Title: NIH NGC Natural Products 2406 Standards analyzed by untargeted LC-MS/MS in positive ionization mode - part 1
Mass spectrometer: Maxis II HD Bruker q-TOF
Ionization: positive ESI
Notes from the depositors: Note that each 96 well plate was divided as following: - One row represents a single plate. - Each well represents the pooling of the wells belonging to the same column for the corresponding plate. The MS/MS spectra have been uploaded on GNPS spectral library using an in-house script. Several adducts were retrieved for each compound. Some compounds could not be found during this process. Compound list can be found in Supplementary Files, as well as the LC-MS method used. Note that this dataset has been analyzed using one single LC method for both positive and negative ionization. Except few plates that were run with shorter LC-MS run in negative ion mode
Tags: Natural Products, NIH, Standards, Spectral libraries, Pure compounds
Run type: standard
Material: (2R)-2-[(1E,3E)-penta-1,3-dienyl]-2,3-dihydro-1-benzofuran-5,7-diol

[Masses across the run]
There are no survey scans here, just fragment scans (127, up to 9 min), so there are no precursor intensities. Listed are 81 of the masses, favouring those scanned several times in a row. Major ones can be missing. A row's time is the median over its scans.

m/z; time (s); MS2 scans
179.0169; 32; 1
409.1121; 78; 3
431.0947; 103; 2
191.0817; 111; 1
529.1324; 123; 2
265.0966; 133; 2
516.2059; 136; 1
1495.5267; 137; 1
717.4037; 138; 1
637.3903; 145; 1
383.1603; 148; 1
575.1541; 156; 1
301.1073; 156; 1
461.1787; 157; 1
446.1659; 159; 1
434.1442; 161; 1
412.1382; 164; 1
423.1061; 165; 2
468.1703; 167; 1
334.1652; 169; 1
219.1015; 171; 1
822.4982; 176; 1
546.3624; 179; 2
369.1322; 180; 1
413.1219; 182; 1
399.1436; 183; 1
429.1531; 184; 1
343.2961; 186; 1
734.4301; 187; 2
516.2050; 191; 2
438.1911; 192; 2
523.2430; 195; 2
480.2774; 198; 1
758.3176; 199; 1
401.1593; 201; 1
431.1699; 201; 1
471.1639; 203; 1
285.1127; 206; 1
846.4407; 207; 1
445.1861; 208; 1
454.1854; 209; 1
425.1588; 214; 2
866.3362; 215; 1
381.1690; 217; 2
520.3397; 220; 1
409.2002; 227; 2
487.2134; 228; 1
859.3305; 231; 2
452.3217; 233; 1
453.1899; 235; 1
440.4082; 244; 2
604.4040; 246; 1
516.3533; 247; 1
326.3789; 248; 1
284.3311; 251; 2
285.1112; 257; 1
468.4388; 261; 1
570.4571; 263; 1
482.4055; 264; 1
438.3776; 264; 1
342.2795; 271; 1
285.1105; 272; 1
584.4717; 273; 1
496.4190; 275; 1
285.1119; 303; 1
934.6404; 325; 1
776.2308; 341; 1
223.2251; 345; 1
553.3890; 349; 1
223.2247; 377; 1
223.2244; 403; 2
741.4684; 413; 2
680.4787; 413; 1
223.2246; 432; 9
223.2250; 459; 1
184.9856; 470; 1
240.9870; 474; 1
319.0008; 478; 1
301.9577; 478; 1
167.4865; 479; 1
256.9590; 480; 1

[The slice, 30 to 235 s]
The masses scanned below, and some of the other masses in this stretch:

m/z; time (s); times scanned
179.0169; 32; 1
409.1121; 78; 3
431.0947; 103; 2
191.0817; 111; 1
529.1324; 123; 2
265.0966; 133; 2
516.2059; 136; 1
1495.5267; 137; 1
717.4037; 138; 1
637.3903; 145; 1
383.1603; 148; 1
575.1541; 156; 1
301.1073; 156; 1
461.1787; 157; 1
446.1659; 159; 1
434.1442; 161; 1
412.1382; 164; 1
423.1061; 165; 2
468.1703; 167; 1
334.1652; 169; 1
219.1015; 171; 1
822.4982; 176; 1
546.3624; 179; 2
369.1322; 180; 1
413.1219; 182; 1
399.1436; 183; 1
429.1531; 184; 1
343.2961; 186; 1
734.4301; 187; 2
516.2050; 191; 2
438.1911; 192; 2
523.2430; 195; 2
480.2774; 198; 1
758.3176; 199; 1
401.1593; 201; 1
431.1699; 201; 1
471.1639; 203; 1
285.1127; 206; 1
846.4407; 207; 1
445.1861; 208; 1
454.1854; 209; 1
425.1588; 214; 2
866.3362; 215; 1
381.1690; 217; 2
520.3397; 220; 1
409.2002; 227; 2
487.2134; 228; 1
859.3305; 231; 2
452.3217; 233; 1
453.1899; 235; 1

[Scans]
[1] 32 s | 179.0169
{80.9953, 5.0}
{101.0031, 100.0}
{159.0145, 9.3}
Best ion formula, uncertain: C4H12NaO2S2+. A better scan would help confirm this. Confidence 0.68.
Fragment ions:
101.0031 = C2H6NaOS+ (loss of C2H6OS)

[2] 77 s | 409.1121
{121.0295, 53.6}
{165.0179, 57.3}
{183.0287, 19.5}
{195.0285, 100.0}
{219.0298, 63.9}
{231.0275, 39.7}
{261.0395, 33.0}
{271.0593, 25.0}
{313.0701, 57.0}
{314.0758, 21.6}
[M+H]+ of C19H20O10; best candidate, uncertain: O=C(c1ccc(O)cc1)c1c(O)cc(O)c(C2OC(CO)C(O)C(O)C2O)c1O. Confidence 0.67. Likely class: Organooxygen compounds.
Structure candidates for C19H20O10 [M+H]+, most likely first:
0.67 O=C(c1ccc(O)cc1)c1c(O)cc(O)c(C2OC(CO)C(O)C(O)C2O)c1O
0.33 none of these
Fragment ions:
313.0701 = C17H13O6+
271.0593 = C15H11O5+ (loss of C4H10O5)
261.0395 = C13H9O6+ (loss of C6H12O4)
231.0275 = C12H7O5+ (loss of C7H14O5)
219.0298 = C11H7O5+ (loss of C8H14O5)
195.0285 = C9H7O5+
183.0287 = C8H7O5+
165.0179 = C8H5O4+
121.0295 = C7H5O2+

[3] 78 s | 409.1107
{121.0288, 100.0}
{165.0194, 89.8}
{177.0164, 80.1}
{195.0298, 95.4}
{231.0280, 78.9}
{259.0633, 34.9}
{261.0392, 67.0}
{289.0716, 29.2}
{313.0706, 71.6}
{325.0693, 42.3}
[M+H]+ of C19H20O10, probably O=C(c1ccc(O)cc1)c1c(O)cc(O)c(C2OC(CO)C(O)C(O)C2O)c1O. Confidence 0.89. Likely class: Organooxygen compounds.
Structure candidates for C19H20O10 [M+H]+, most likely first:
0.89 O=C(c1ccc(O)cc1)c1c(O)cc(O)c(C2OC(CO)C(O)C(O)C2O)c1O
0.11 none of these
Fragment ions:
325.0693 = C18H13O6+
313.0706 = C17H13O6+
289.0716 = C15H13O6+ (loss of C4H8O4)
261.0392 = C13H9O6+ (loss of C6H12O4)
259.0633 = C7H15O10+ (loss of C12H6)
231.0280 = C12H7O5+ (loss of C7H14O5)
195.0298 = C9H7O5+
177.0164 = C9H5O4+
165.0194 = C8H5O4+
121.0288 = C7H5O2+

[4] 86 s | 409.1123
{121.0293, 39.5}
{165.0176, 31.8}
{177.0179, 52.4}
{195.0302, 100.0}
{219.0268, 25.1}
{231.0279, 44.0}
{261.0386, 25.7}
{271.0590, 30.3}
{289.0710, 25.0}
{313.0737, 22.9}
[M+H]+ of C19H20O10; best candidate, uncertain: O=C(c1ccc(O)cc1)c1c(O)cc(O)c(C2OC(CO)C(O)C(O)C2O)c1O. Confidence 0.69. Likely class: Organooxygen compounds.
Structure candidates for C19H20O10 [M+H]+, most likely first:
0.69 O=C(c1ccc(O)cc1)c1c(O)cc(O)c(C2OC(CO)C(O)C(O)C2O)c1O
0.31 none of these
Fragment ions:
313.0737 = C17H13O6+
289.0710 = C15H13O6+ (loss of C4H8O4)
271.0590 = C15H11O5+ (loss of C4H10O5)
261.0386 = C13H9O6+ (loss of C6H12O4)
231.0279 = C12H7O5+ (loss of C7H14O5)
219.0268 = C11H7O5+ (loss of C8H14O5)
195.0302 = C9H7O5+
177.0179 = C9H5O4+
165.0176 = C8H5O4+
121.0293 = C7H5O2+

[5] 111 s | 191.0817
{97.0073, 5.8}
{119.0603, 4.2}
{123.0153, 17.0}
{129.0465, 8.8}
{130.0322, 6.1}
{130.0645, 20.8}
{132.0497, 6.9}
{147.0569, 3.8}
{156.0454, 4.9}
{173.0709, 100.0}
[M+H]+ of C10H10N2O2, probably 2-[(1S)-1-hydroxyethyl]-1H-quinazolin-4-one, CC(O)c1nc(O)c2ccccc2n1. Confidence 0.76. Likely class: Diazanaphthalenes.
Structure candidates for C10H10N2O2 [M+H]+, most likely first:
0.76 2-[(1S)-1-hydroxyethyl]-1H-quinazolin-4-one, CC(O)c1nc(O)c2ccccc2n1
0.04 4-(2-hydroxyethyl)-3H-quinazolin-2-one, O=c1nc2ccccc2c(CCO)[nH]1
0.20 none of these
Fragment ions:
173.0709 = C10H9N2O+ (loss of H2O)
156.0454 = C10H6NO+ (loss of H2O + NH3)
130.0645 = C9H8N+ (loss of CH3NO2)
129.0465 = C8H5N2+ (loss of C2H6O2)
119.0603 = C7H7N2+ (loss of C3H4O2)

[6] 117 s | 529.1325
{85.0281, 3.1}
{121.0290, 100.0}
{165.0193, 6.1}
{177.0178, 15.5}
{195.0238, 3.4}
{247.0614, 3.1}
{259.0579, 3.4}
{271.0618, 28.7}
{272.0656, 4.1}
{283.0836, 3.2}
[M+H]+ of C26H24O12; probably O=C(OC1C(c2c(O)cc(O)c(C(=O)c3ccc(O)cc3)c2O)OC(CO)C(O)C1O)c1ccc(O)cc1 or a near isomer. Confidence 0.86. Likely class: Organooxygen compounds.
Structure candidates for C26H24O12 [M+H]+, most likely first:
0.36 O=C(OC1C(c2c(O)cc(O)c(C(=O)c3ccc(O)cc3)c2O)OC(CO)C(O)C1O)c1ccc(O)cc1
0.64 none of these
Fragment ions:
271.0618 = C15H11O5+
177.0178 = C9H5O4+
165.0193 = C8H5O4+
121.0290 = C7H5O2+

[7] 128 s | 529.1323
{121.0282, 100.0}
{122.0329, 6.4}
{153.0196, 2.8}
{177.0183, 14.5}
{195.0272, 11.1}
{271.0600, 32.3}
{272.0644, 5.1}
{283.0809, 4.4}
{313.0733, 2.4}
[M+H]+ of C26H24O12; probably O=C(OC1C(c2c(O)cc(O)c(C(=O)c3ccc(O)cc3)c2O)OC(CO)C(O)C1O)c1ccc(O)cc1 or a near isomer. Confidence 0.89. Likely class: Organooxygen compounds.
Structure candidates for C26H24O12 [M+H]+, most likely first:
0.37 O=C(OC1C(c2c(O)cc(O)c(C(=O)c3ccc(O)cc3)c2O)OC(CO)C(O)C1O)c1ccc(O)cc1
0.63 none of these
Fragment ions:
283.0809 = C13H15O7+
271.0600 = C15H11O5+
195.0272 = C9H7O5+
177.0183 = C9H5O4+
121.0282 = C7H5O2+

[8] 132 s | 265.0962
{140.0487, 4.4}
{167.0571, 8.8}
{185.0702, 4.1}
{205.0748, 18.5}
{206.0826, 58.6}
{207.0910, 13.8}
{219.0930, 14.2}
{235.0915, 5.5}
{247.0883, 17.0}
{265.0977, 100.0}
[M+H]+ of C16H12N2O2, probably Perlolyrine, OCc1ccc(-c2nccc3c2[nH]c2ccccc23)o1. Confidence 0.72.
Structure candidates for C16H12N2O2 [M+H]+, most likely first:
0.72 Perlolyrine, OCc1ccc(-c2nccc3c2[nH]c2ccccc23)o1
0.28 none of these
Fragment ions:
265.0977 = C16H13N2O2+ precursor
247.0883 = C16H11N2O+ (loss of H2O)
219.0930 = C15H11N2+ (loss of CH2O2)
207.0910 = C14H11N2+ (loss of C2H2O2)
205.0748 = C14H9N2+ (loss of C2H4O2)
185.0702 = C11H9N2O+ (loss of C5H4O)
140.0487 = C10H6N+ (loss of C6H7NO2)

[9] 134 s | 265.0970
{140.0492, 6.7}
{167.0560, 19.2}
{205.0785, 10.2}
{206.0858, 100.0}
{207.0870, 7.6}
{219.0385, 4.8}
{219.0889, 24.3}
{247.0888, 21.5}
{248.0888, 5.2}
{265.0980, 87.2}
[M+H]+ of C16H12N2O2, probably Perlolyrine, OCc1ccc(-c2nccc3c2[nH]c2ccccc23)o1. Confidence 0.72.
Structure candidates for C16H12N2O2 [M+H]+, most likely first:
0.72 Perlolyrine, OCc1ccc(-c2nccc3c2[nH]c2ccccc23)o1
0.28 none of these
Fragment ions:
265.0980 = C16H13N2O2+ precursor
247.0888 = C16H11N2O+ (loss of H2O)
205.0785 = C14H9N2+ (loss of C2H4O2)
140.0492 = C10H6N+ (loss of C6H7NO2)

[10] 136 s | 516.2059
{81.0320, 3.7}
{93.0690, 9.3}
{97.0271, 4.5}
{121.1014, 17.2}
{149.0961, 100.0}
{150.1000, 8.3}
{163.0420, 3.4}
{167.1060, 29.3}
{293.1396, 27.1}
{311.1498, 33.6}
C23H34NO12+; most likely C23H30O12 as [M+NH4]+. No structure assigned. Confidence 0.97. Likely class: Saccharolipids.
Structure candidates for C23H30O12 [M+NH4]+, most likely first:
0.26 Eucaglobulin, CC(C)(O)C1CC=C(C(=O)OCC2OC(OC(=O)c3cc(O)c(O)c(O)c3)C(O)C(O)C2O)CC1
0.10 Eucalmaidin B, CC(C)(O)C1CC=C(C(=O)OCC2OC(Oc3c(O)cc(C(=O)O)cc3O)C(O)C(O)C2O)CC1
0.09 cypellocarpin A, CC(C)(O)C1CC=C(C(=O)OCC2OC(Oc3cc(C(=O)O)cc(O)c3O)C(O)C(O)C2O)CC1
0.55 none of these
Fragment ions:
311.1498 = C16H23O6+
293.1396 = C16H21O5+
167.1060 = C10H15O2+
149.0961 = C10H13O+
121.1014 = C9H13+
97.0271 = C5H5O2+
93.0690 = C7H9+

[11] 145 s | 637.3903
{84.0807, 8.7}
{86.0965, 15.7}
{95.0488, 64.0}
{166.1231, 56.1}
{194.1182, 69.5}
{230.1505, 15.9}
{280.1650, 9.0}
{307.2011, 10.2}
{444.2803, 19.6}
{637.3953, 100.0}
Best ion formula, uncertain: C31H53N6O8+. Confidence 0.57.
Fragment ions:
637.3953 = C31H53N6O8+ precursor
444.2803 = C20H38N5O6+ (loss of C11H15NO2)
280.1650 = C14H22N3O3+
230.1505 = C10H20N3O3+
194.1182 = C11H16NO2+
166.1231 = C10H16NO+
95.0488 = C6H7O+
86.0965 = C5H12N+
84.0807 = C5H10N+

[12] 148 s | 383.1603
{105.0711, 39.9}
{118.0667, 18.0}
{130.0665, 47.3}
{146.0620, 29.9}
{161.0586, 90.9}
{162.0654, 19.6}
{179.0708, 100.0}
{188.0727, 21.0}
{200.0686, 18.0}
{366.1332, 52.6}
C21H23N2O5+; most likely C21H22N2O5 as [M+H]+. No structure assigned. Confidence 0.75.
Fragment ions:
366.1332 = C21H20NO5+ (loss of NH3)
188.0727 = C11H10NO2+ (loss of C10H13NO3)
179.0708 = C10H11O3+
161.0586 = C10H9O2+
130.0665 = C9H8N+
118.0667 = C8H8N+
105.0711 = C8H9+

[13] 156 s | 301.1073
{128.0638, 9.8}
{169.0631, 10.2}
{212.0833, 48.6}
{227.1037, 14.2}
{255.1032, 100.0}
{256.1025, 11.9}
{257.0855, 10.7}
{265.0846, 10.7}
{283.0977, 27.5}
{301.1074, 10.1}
C17H17O5+; most likely C17H16O5 as [M+H]+. No structure assigned. Confidence 0.78.
Structure candidates for C17H16O5 [M+H]+, most likely first:
0.34 Cc1oc2c(C)c3oc(=O)c(CC(=O)O)c(C)c3cc2c1C
0.17 Cc1oc2c(c(C)cc3oc(=O)c(CC(=O)O)c(C)c32)c1C
0.49 none of these
Fragment ions:
301.1074 = C17H17O5+ precursor
283.0977 = C17H15O4+ (loss of H2O)
265.0846 = C17H13O3+ (loss of 2 H2O)
255.1032 = C16H15O3+ (loss of CH2O2)
169.0631 = C12H9O+ (loss of C5H8O4)

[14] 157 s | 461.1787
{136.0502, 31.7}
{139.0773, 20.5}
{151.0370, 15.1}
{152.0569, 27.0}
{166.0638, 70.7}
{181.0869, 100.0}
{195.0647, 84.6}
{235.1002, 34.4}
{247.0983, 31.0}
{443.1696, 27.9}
Best ion formula, uncertain: C24H29O9+. Confidence 0.59.
Structure candidates for C24H28O9 [M+H]+, most likely first:
0.44 COc1cc(C2OC(=O)C3C(c4cc(OC)c(OC)c(OC)c4)OCC23)cc(OC)c1OC
0.56 none of these
Fragment ions:
443.1696 = C24H27O8+ (loss of H2O)
247.0983 = C14H15O4+
195.0647 = C10H11O4+
181.0869 = C10H13O3+

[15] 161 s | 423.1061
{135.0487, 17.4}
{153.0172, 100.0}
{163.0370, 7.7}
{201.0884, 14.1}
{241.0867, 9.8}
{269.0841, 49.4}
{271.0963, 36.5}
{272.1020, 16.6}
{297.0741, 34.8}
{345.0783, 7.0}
C23H19O8+; most likely C23H18O8 as [M+H]+. No structure assigned. Confidence 0.78.
Fragment ions:
345.0783 = C21H13O5+ (loss of C2H6O3)
297.0741 = C17H13O5+ (loss of C6H6O3)
271.0963 = C16H15O4+ (loss of C7H4O4)
269.0841 = C16H13O4+ (loss of C7H6O4)
241.0867 = C15H13O3+ (loss of C8H6O5)
153.0172 = C7H5O4+

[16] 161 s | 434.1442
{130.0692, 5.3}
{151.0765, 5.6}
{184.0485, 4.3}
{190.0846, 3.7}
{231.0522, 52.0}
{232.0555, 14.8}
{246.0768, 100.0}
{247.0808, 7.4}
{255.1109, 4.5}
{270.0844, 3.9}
C21H24NO9+; most likely C21H23NO9 as [M+H]+. No structure assigned. Confidence 0.94. Likely class: Organooxygen compounds.
Structure candidates for C21H23NO9 [M+H]+, most likely first:
0.05 COc1c2ccoc2nc2c(OC)c(OC3OC(C)C(OC(C)=O)C(O)C3O)ccc12 (in silico)
0.05 COc1c2ccoc2nc2c(OC)c(OC3OC(C)C(O)C(OC(C)=O)C3O)ccc12 (in silico)
0.90 none of these
Fragment ions:
246.0768 = C13H12NO4+ (loss of C8H12O5)
151.0765 = C9H11O2+

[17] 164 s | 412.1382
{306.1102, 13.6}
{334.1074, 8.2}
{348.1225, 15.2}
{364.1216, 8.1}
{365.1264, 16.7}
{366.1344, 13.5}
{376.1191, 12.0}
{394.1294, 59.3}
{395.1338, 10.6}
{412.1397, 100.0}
Best ion formula, uncertain: C22H22NO7+. Confidence 0.82.
Fragment ions:
412.1397 = C22H22NO7+ precursor
394.1294 = C22H20NO6+ (loss of H2O)
376.1191 = C22H18NO5+ (loss of 2 H2O)
366.1344 = C21H20NO5+ (loss of CH2O2)
364.1216 = C21H18NO5+ (loss of CH4O2)
348.1225 = C21H18NO4+ (loss of CH2O2 + H2O)
334.1074 = C20H16NO4+ (loss of C2H6O3)

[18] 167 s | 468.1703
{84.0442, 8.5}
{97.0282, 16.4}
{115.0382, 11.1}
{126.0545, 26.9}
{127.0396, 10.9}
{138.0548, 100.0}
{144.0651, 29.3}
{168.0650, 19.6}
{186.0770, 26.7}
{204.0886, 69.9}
Composition C18H30NO13+; not identified further. Confidence 0.97. Likely class: Organooxygen compounds.
Structure candidates for C18H31NO14 [M+H-H2O]+, most likely first:
0.27 CC(=O)NC1C(O)OC(COC2OCC(O)C(O)C2OC2OCC(O)C(O)C2O)C(O)C1O
0.03 CC(=O)NC1C(O)OC(COC2OCC(OC3OCC(O)C(O)C3O)C(O)C2O)C(O)C1O (in silico)
0.70 none of these
Fragment ions:
204.0886 = C8H14NO5+
186.0770 = C8H12NO4+
168.0650 = C8H10NO3+
144.0651 = C6H10NO3+
138.0548 = C7H8NO2+
127.0396 = C6H7O3+
126.0545 = C6H8NO2+
115.0382 = C5H7O3+
97.0282 = C5H5O2+
84.0442 = C4H6NO+

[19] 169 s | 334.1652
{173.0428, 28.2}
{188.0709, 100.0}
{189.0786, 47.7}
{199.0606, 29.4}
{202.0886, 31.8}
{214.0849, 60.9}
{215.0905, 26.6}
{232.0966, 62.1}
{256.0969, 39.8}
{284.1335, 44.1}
Best ion formula, uncertain: C18H24NO5+. Confidence 0.64.
Fragment ions:
256.0969 = C15H14NO3+
232.0966 = C13H14NO3+ (loss of C5H10O2)
214.0849 = C13H12NO2+ (loss of C5H12O3)
202.0886 = C12H12NO2+ (loss of C6H12O3)
199.0606 = C9H11O5+ (loss of C9H13N)
188.0709 = C11H10NO2+ (loss of C7H14O3)
173.0428 = C7H9O5+ (loss of C11H15N)

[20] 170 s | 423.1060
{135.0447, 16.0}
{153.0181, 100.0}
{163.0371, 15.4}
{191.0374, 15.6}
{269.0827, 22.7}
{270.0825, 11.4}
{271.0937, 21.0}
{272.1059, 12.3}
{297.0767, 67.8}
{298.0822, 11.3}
C23H19O8+; most likely C23H18O8 as [M+H]+. No structure assigned. A better scan would help confirm this. Confidence 0.78.
Fragment ions:
297.0767 = C17H13O5+ (loss of C6H6O3)
271.0937 = C16H15O4+ (loss of C7H4O4)
269.0827 = C16H13O4+ (loss of C7H6O4)
163.0371 = C9H7O3+
153.0181 = C7H5O4+
135.0447 = C8H7O2+

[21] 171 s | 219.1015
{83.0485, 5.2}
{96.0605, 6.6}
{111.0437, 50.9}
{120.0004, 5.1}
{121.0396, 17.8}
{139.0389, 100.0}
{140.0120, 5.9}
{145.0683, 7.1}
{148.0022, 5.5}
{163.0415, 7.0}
Tentatively CC=CC=CC1Cc2cc(O)cc(O)c2O1 or a related isomer (C13H14O3, [M+H]+). Confidence 0.56.
Structure candidates for C13H14O3 [M+H]+, most likely first:
0.37 CC=CC=CC1Cc2cc(O)cc(O)c2O1
0.03 CC=CC=CC1Cc2c(O)cc(O)cc2O1
0.60 none of these
Fragment ions:
139.0389 = C7H7O3+ (loss of C6H8)
111.0437 = C6H7O2+ (loss of C7H8O)
83.0485 = C5H7O+ (loss of C8H8O2)

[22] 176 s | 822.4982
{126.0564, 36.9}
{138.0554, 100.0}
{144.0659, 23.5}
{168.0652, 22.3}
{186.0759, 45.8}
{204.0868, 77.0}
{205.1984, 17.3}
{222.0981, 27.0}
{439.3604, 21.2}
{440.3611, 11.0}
Tentatively CC(=O)NC1C(OC2CCC3(C)C(CCC4(C)C3CC=C3C5CC(C)(C)CCC5(C(=O)O)CCC34C)C2(C)C)OC(COC2OC(CO)C(O)C(O)C2O)C(O)C1O or a related isomer (C44H71NO13, [M+H]+). Confidence 0.52.
Structure candidates for C44H71NO13 [M+H]+, most likely first:
0.18 CC(=O)NC1C(OC2CCC3(C)C(CCC4(C)C3CC=C3C5CC(C)(C)CCC5(C(=O)O)CCC34C)C2(C)C)OC(COC2OC(CO)C(O)C(O)C2O)C(O)C1O
0.05 CC(=O)NC1C(OC2C(O)C(CO)OC(OC3CCC4(C)C(CCC5(C)C4CC=C4C6CC(C)(C)CCC6(C(=O)O)CCC45C)C3(C)C)C2O)OC(CO)C(O)C1O (in silico)
0.04 lotoidoside E, CC(=O)NC1C(OC2CCC3(C)C(CCC4(C)C3CC=C3C5CC(C)(C)CCC5(C(=O)O)CCC34C)C2(C)C)OC(CO)C(O)C1OC1OC(CO)C(O)C(O)C1O
0.73 none of these
Fragment ions:
439.3604 = C30H47O2+
222.0981 = C8H16NO6+
204.0868 = C8H14NO5+
186.0759 = C8H12NO4+
168.0652 = C8H10NO3+
144.0659 = C6H10NO3+
138.0554 = C7H8NO2+
126.0564 = C6H8NO2+

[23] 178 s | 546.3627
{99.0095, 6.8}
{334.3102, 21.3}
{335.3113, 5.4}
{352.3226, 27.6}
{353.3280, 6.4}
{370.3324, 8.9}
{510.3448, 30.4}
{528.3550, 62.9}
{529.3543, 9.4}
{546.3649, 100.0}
C28H52NO9+; most likely C28H51NO9 as [M+H]+. No structure assigned. Confidence 0.91.
Structure candidates, most likely first:
0.19 CCCCC(C)C(=O)C(CC(C)CCCCCCC(O)CC(O)C(C)N)OC(=O)CC(CC(=O)O)C(=O)O as [M+H]+ (in silico)
0.07 CCCCC(C)C(O)C(CC(C)CC(O)CCCCC(O)CC(O)C(C)N)OC(=O)CC(CC(=O)O)C(=O)O as [M+H-H2O]+
0.05 CCCCC(C)C(OC(=O)CC(CC(=O)O)C(=O)O)C(O)CC(C)CC(O)CCCCC(O)CC(O)C(C)N as [M+H-H2O]+
0.69 none of these
Fragment ions:
546.3649 = C28H52NO9+ precursor
528.3550 = C28H50NO8+ (loss of H2O)
510.3448 = C28H48NO7+ (loss of 2 H2O)
370.3324 = C22H44NO3+ (loss of C6H8O6)
352.3226 = C22H42NO2+ (loss of C6H10O7)
334.3102 = C22H40NO+
99.0095 = C4H3O3+

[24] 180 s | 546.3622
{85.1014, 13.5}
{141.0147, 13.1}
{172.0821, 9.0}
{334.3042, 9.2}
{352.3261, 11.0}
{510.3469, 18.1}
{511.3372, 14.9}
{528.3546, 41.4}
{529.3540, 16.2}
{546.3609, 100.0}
Composition C28H52NO9+; not identified further. A better scan would help confirm this.

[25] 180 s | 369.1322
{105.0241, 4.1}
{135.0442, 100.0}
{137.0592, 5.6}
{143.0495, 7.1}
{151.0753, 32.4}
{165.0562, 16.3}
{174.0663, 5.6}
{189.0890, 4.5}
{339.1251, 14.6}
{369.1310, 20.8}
Best ion formula, uncertain: C21H21O6+. Confidence 0.54.
Structure candidates for C21H20O6 [M+H]+, most likely first:
0.24 Kaerophyllin, COc1ccc(C=C2C(=O)OCC2Cc2ccc3c(c2)OCO3)cc1OC
0.04 Suchilactone, COc1ccc(CC2COC(=O)C2=Cc2ccc3c(c2)OCO3)cc1OC
0.72 none of these
Fragment ions:
369.1310 = C21H21O6+ precursor
339.1251 = C20H19O5+ (loss of CH2O)
189.0890 = C12H13O2+ (loss of C9H8O4)
165.0562 = C9H9O3+
151.0753 = C9H11O2+
143.0495 = C10H7O+
137.0592 = C8H9O2+
135.0442 = C8H7O2+

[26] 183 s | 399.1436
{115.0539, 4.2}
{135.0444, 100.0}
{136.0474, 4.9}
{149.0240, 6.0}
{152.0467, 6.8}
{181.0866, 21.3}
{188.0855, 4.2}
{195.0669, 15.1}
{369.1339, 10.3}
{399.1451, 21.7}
Composition C22H23O7+; not identified further. Confidence 0.99.
Structure candidates, most likely first:
0.06 C=C1C(=O)OCC1C(c1ccc2c(c1)OCO2)c1cc(OC)c(OC)c(OC)c1 as [M+H]+
0.04 COc1cc(C(=O)C2COC(c3ccc4c(c3)OCO4)C2CO)cc(OC)c1OC as [M+H-H2O]+
0.90 none of these
Fragment ions:
399.1451 = C22H23O7+ precursor
369.1339 = C21H21O6+ (loss of CH2O)
195.0669 = C10H11O4+
181.0866 = C10H13O3+
149.0240 = C8H5O3+
135.0444 = C8H7O2+
115.0539 = C9H7+

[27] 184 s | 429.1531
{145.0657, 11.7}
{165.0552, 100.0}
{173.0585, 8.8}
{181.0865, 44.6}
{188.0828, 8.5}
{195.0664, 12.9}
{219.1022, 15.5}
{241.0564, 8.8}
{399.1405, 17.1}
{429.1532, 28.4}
Best ion formula, uncertain: C23H25O8+. A better scan would help confirm this. Confidence 0.62.
Fragment ions:
429.1532 = C23H25O8+ precursor
399.1405 = C22H23O7+ (loss of CH2O)
219.1022 = C13H15O3+
195.0664 = C10H11O4+
181.0865 = C10H13O3+
173.0585 = C11H9O2+
165.0552 = C9H9O3+
145.0657 = C10H9O+

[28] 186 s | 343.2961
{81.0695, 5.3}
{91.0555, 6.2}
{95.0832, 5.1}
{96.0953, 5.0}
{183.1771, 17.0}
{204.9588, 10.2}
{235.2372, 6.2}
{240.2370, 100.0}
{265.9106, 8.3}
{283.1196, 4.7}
Composition C19H39N2O3+; not identified further. Much of the strong signal is not assigned to this ion.

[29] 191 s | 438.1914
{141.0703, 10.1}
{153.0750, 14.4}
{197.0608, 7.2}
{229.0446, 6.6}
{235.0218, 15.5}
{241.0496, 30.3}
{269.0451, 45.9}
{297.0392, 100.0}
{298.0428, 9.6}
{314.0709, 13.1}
Best ion formula, uncertain: C25H28NO6+. Confidence 0.78.
Fragment ions:
297.0392 = C16H9O6+ (loss of C9H19N)
269.0451 = C15H9O5+ (loss of C10H19NO)
241.0496 = C14H9O4+ (loss of C11H19NO2)
235.0218 = C11H7O6+
197.0608 = C13H9O2+
153.0750 = C5H13O5+
141.0703 = C11H9+

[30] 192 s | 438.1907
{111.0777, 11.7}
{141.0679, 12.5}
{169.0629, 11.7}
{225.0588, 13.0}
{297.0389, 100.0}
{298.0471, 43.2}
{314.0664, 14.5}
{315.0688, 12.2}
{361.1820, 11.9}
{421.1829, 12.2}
Best ion formula, uncertain: C25H28NO6+. Confidence 0.51.
Fragment ions:
361.1820 = C24H25O3+ (loss of CH3NO3)
314.0664 = C16H12NO6+ (loss of C9H16)
297.0389 = C16H9O6+ (loss of C9H19N)
169.0629 = C12H9O+

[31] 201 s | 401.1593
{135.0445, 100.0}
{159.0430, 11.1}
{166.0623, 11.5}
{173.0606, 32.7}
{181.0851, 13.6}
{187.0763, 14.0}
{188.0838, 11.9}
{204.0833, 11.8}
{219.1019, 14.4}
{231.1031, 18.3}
[M+H]+ of C22H24O7, probably aschantin, COc1cc(C2OCC3C(c4ccc5c(c4)OCO5)OCC23)cc(OC)c1OC. Confidence 0.82. Likely class: Furanoid lignans.
Structure candidates for C22H24O7 [M+H]+, most likely first:
0.82 aschantin, COc1cc(C2OCC3C(c4ccc5c(c4)OCO5)OCC23)cc(OC)c1OC
0.04 COc1cc(C2OCC3C(c4ccc5c(c4)OCO5)COC23)cc(OC)c1OC
0.14 none of these
Fragment ions:
231.1031 = C14H15O3+ (loss of C8H10O4)
219.1019 = C13H15O3+ (loss of C9H10O4)
187.0763 = C12H11O2+
181.0851 = C10H13O3+
173.0606 = C11H9O2+
159.0430 = C10H7O2+
135.0445 = C8H7O2+

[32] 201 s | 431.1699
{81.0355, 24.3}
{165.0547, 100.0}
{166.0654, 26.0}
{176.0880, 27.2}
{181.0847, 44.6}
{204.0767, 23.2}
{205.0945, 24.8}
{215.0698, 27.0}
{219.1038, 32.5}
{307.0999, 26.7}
Best ion formula, uncertain: C23H27O8+. Much of the strong signal is not assigned to this ion.

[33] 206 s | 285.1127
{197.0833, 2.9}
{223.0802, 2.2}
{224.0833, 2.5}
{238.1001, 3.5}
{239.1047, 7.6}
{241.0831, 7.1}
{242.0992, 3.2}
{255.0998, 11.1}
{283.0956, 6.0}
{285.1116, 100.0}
Best ion formula, uncertain: C17H17O4+. Confidence 0.80.
Fragment ions:
285.1116 = C17H17O4+ precursor
255.0998 = C16H15O3+ (loss of CH2O)
241.0831 = C15H13O3+ (loss of C2H4O)
239.1047 = C16H15O2+ (loss of CH2O2)

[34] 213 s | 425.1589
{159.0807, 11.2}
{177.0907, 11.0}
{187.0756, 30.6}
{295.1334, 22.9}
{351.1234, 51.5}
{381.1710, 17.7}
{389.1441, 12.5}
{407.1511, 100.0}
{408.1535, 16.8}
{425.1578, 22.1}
C24H25O7+; most likely C24H24O7 as [M+H]+. No structure assigned. Confidence 0.74.
Structure candidates for C24H24O7 [M+H]+, most likely first:
0.31 Aspergisidone, CC=C(C)c1cc(O)c(C)c2c1C(=O)Oc1c(C)c(O)c(C(=O)O)c(C(C)=CC)c1O2
0.03 CC=C(C)c1cc(OC)c(C)c2c1Oc1c(C)c(O)cc(C(C)=CC(=O)O)c1C(=O)O2 (in silico)
0.66 none of these
Fragment ions:
425.1578 = C24H25O7+ precursor
407.1511 = C24H23O6+ (loss of H2O)
381.1710 = C23H25O5+ (loss of CO2)
351.1234 = C21H19O5+ (loss of C3H6O2)
295.1334 = C19H19O3+ (loss of C5H6O4)
187.0756 = C12H11O2+
177.0907 = C11H13O2+
159.0807 = C11H11O+

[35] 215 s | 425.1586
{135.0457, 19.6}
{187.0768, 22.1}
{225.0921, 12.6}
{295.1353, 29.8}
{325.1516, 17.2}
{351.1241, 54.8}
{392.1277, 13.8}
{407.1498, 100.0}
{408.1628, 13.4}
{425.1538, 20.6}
Best ion formula, uncertain: C24H25O7+. Confidence 0.62.
Fragment ions:
407.1498 = C24H23O6+ (loss of H2O)
351.1241 = C21H19O5+ (loss of C3H6O2)
295.1353 = C19H19O3+ (loss of C5H6O4)
225.0921 = C15H13O2+
187.0768 = C12H11O2+
135.0457 = C8H7O2+

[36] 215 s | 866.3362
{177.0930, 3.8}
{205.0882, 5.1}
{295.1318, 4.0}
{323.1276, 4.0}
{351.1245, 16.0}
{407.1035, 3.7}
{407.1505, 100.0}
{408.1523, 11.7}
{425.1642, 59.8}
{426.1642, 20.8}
Appears at about the same time as scan 34, and the two masses fit one molecule, C24H24O7, as [M+H]+ there and [2M+NH4]+ here. The ion is then C48H52NO14+.
Fragment ions:
426.1642 = C16H28NO12+
323.1276 = C20H19O4+

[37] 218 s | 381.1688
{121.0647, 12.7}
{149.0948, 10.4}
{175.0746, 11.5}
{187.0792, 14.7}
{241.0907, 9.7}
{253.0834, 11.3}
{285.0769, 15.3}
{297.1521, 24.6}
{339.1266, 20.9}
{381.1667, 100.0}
Best ion formula, uncertain: C23H25O5+. A better scan would help confirm this. Confidence 0.54.
Fragment ions:
381.1667 = C23H25O5+ precursor
339.1266 = C20H19O5+ (loss of C3H6)
297.1521 = C19H21O3+ (loss of C4H4O2)
285.0769 = C16H13O5+ (loss of C7H12)
253.0834 = C16H13O3+ (loss of C7H12O2)
175.0746 = C11H11O2+
149.0948 = C10H13O+
121.0647 = C8H9O+

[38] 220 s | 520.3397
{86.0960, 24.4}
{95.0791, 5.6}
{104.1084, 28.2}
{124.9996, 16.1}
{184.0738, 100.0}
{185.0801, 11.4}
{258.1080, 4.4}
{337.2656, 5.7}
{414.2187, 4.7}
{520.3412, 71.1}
Tentatively the lipid LPC 18:2 (C26H50NO7P, [M+H]+). Confidence 0.65.
Fragment ions:
520.3412 = C26H51NO7P+ precursor
258.1080 = C8H21NO6P+
124.9996 = C2H6O4P+
104.1084 = C5H14NO+
86.0960 = C5H12N+

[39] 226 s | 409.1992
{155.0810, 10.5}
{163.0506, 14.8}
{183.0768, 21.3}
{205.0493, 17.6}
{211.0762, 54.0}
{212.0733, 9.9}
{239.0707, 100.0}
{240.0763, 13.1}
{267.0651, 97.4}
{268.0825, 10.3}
Best ion formula, uncertain: C25H29O5+. Confidence 0.70.
Fragment ions:
267.0651 = C16H11O4+ (loss of C9H18O)
239.0707 = C15H11O3+ (loss of C10H18O2)
211.0762 = C14H11O2+ (loss of C11H18O3)
205.0493 = C11H9O4+

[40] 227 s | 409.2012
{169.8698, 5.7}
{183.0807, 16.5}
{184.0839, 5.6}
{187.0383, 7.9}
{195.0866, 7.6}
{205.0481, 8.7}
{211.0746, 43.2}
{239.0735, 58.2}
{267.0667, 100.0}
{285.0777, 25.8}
Best ion formula, uncertain: C25H29O5+. Confidence 0.70.
Fragment ions:
285.0777 = C16H13O5+ (loss of C9H16)
267.0667 = C16H11O4+ (loss of C9H18O)
211.0746 = C14H11O2+ (loss of C11H18O3)
205.0481 = C11H9O4+
187.0383 = C11H7O3+
183.0807 = C13H11O+

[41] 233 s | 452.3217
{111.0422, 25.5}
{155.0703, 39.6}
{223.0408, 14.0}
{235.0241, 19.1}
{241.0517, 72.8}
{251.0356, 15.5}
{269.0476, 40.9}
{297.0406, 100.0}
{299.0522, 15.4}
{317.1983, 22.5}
Best ion formula, uncertain: C22H46NO8+. Much of the strong signal is not assigned to this ion.

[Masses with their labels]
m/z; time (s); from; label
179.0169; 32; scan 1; tentatively C4H12NaO2S2+
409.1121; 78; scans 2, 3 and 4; likely O=C(c1ccc(O)cc1)c1c(O)cc(O)c(C2OC(CO)C(O)C(O)C2O)c1O, C19H20O10 [M+H]+
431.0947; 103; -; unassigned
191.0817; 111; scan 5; likely 2-[(1S)-1-hydroxyethyl]-1H-quinazolin-4-one, C10H10N2O2 [M+H]+
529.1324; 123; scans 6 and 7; likely O=C(OC1C(c2c(O)cc(O)c(C(=O)c3ccc(O)cc3)c2O)OC(CO)C(O)C1O)c1ccc(O)cc1 or an isomer, C26H24O12 [M+H]+
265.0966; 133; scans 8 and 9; likely Perlolyrine, C16H12N2O2 [M+H]+
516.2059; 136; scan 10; probably C23H30O12 [M+NH4]+
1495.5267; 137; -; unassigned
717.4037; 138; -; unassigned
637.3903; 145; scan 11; tentatively C31H53N6O8+
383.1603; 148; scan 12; probably C21H22N2O5 [M+H]+
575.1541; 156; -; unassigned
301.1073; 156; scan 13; probably C17H16O5 [M+H]+
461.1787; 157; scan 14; tentatively C24H29O9+
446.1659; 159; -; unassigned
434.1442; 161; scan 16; probably C21H23NO9 [M+H]+
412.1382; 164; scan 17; tentatively C22H22NO7+
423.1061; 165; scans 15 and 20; probably C23H18O8 [M+H]+
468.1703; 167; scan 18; C18H30NO13+
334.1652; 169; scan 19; tentatively C18H24NO5+
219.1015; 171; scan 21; tentatively CC=CC=CC1Cc2cc(O)cc(O)c2O1 or an isomer, C13H14O3 [M+H]+
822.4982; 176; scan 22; tentatively CC(=O)NC1C(OC2CCC3(C)C(CCC4(C)C3CC=C3C5CC(C)(C)CCC5(C(=O)O)CCC34C)C2(C)C)OC(COC2OC(CO)C(O)C(O)C2O)C(O)C1O or an isomer, C44H71NO13 [M+H]+
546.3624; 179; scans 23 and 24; probably C28H51NO9 [M+H]+
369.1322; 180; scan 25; tentatively C21H21O6+
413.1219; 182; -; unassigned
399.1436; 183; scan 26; C22H23O7+
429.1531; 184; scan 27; tentatively C23H25O8+
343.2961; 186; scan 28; probably C19H39N2O3+ (the spectrum may be mixed)
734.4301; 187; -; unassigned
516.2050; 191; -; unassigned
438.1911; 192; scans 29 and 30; tentatively C25H28NO6+
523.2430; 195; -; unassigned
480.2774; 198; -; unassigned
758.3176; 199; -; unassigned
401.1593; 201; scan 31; likely aschantin, C22H24O7 [M+H]+
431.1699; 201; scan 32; tentatively C23H27O8+ (the spectrum may be mixed)
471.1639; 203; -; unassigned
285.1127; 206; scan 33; tentatively C17H17O4+
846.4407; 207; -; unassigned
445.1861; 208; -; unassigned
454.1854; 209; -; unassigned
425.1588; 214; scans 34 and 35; probably C24H24O7 [M+H]+
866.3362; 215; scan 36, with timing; probably [2M+NH4]+ of the molecule that gives 425.1588 (C24H24O7)
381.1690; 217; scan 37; tentatively C23H25O5+
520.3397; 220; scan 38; tentatively LPC 18:2, C26H50NO7P [M+H]+
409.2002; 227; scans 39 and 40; tentatively C25H29O5+
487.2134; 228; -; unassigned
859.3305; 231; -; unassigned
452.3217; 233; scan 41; tentatively C22H46NO8+ (the spectrum may be mixed)
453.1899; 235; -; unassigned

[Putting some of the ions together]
- At 214 s, 2 masses probably come from one molecule, C24H24O7: 425.1588 [M+H]+ and 866.3362 [2M+NH4]+.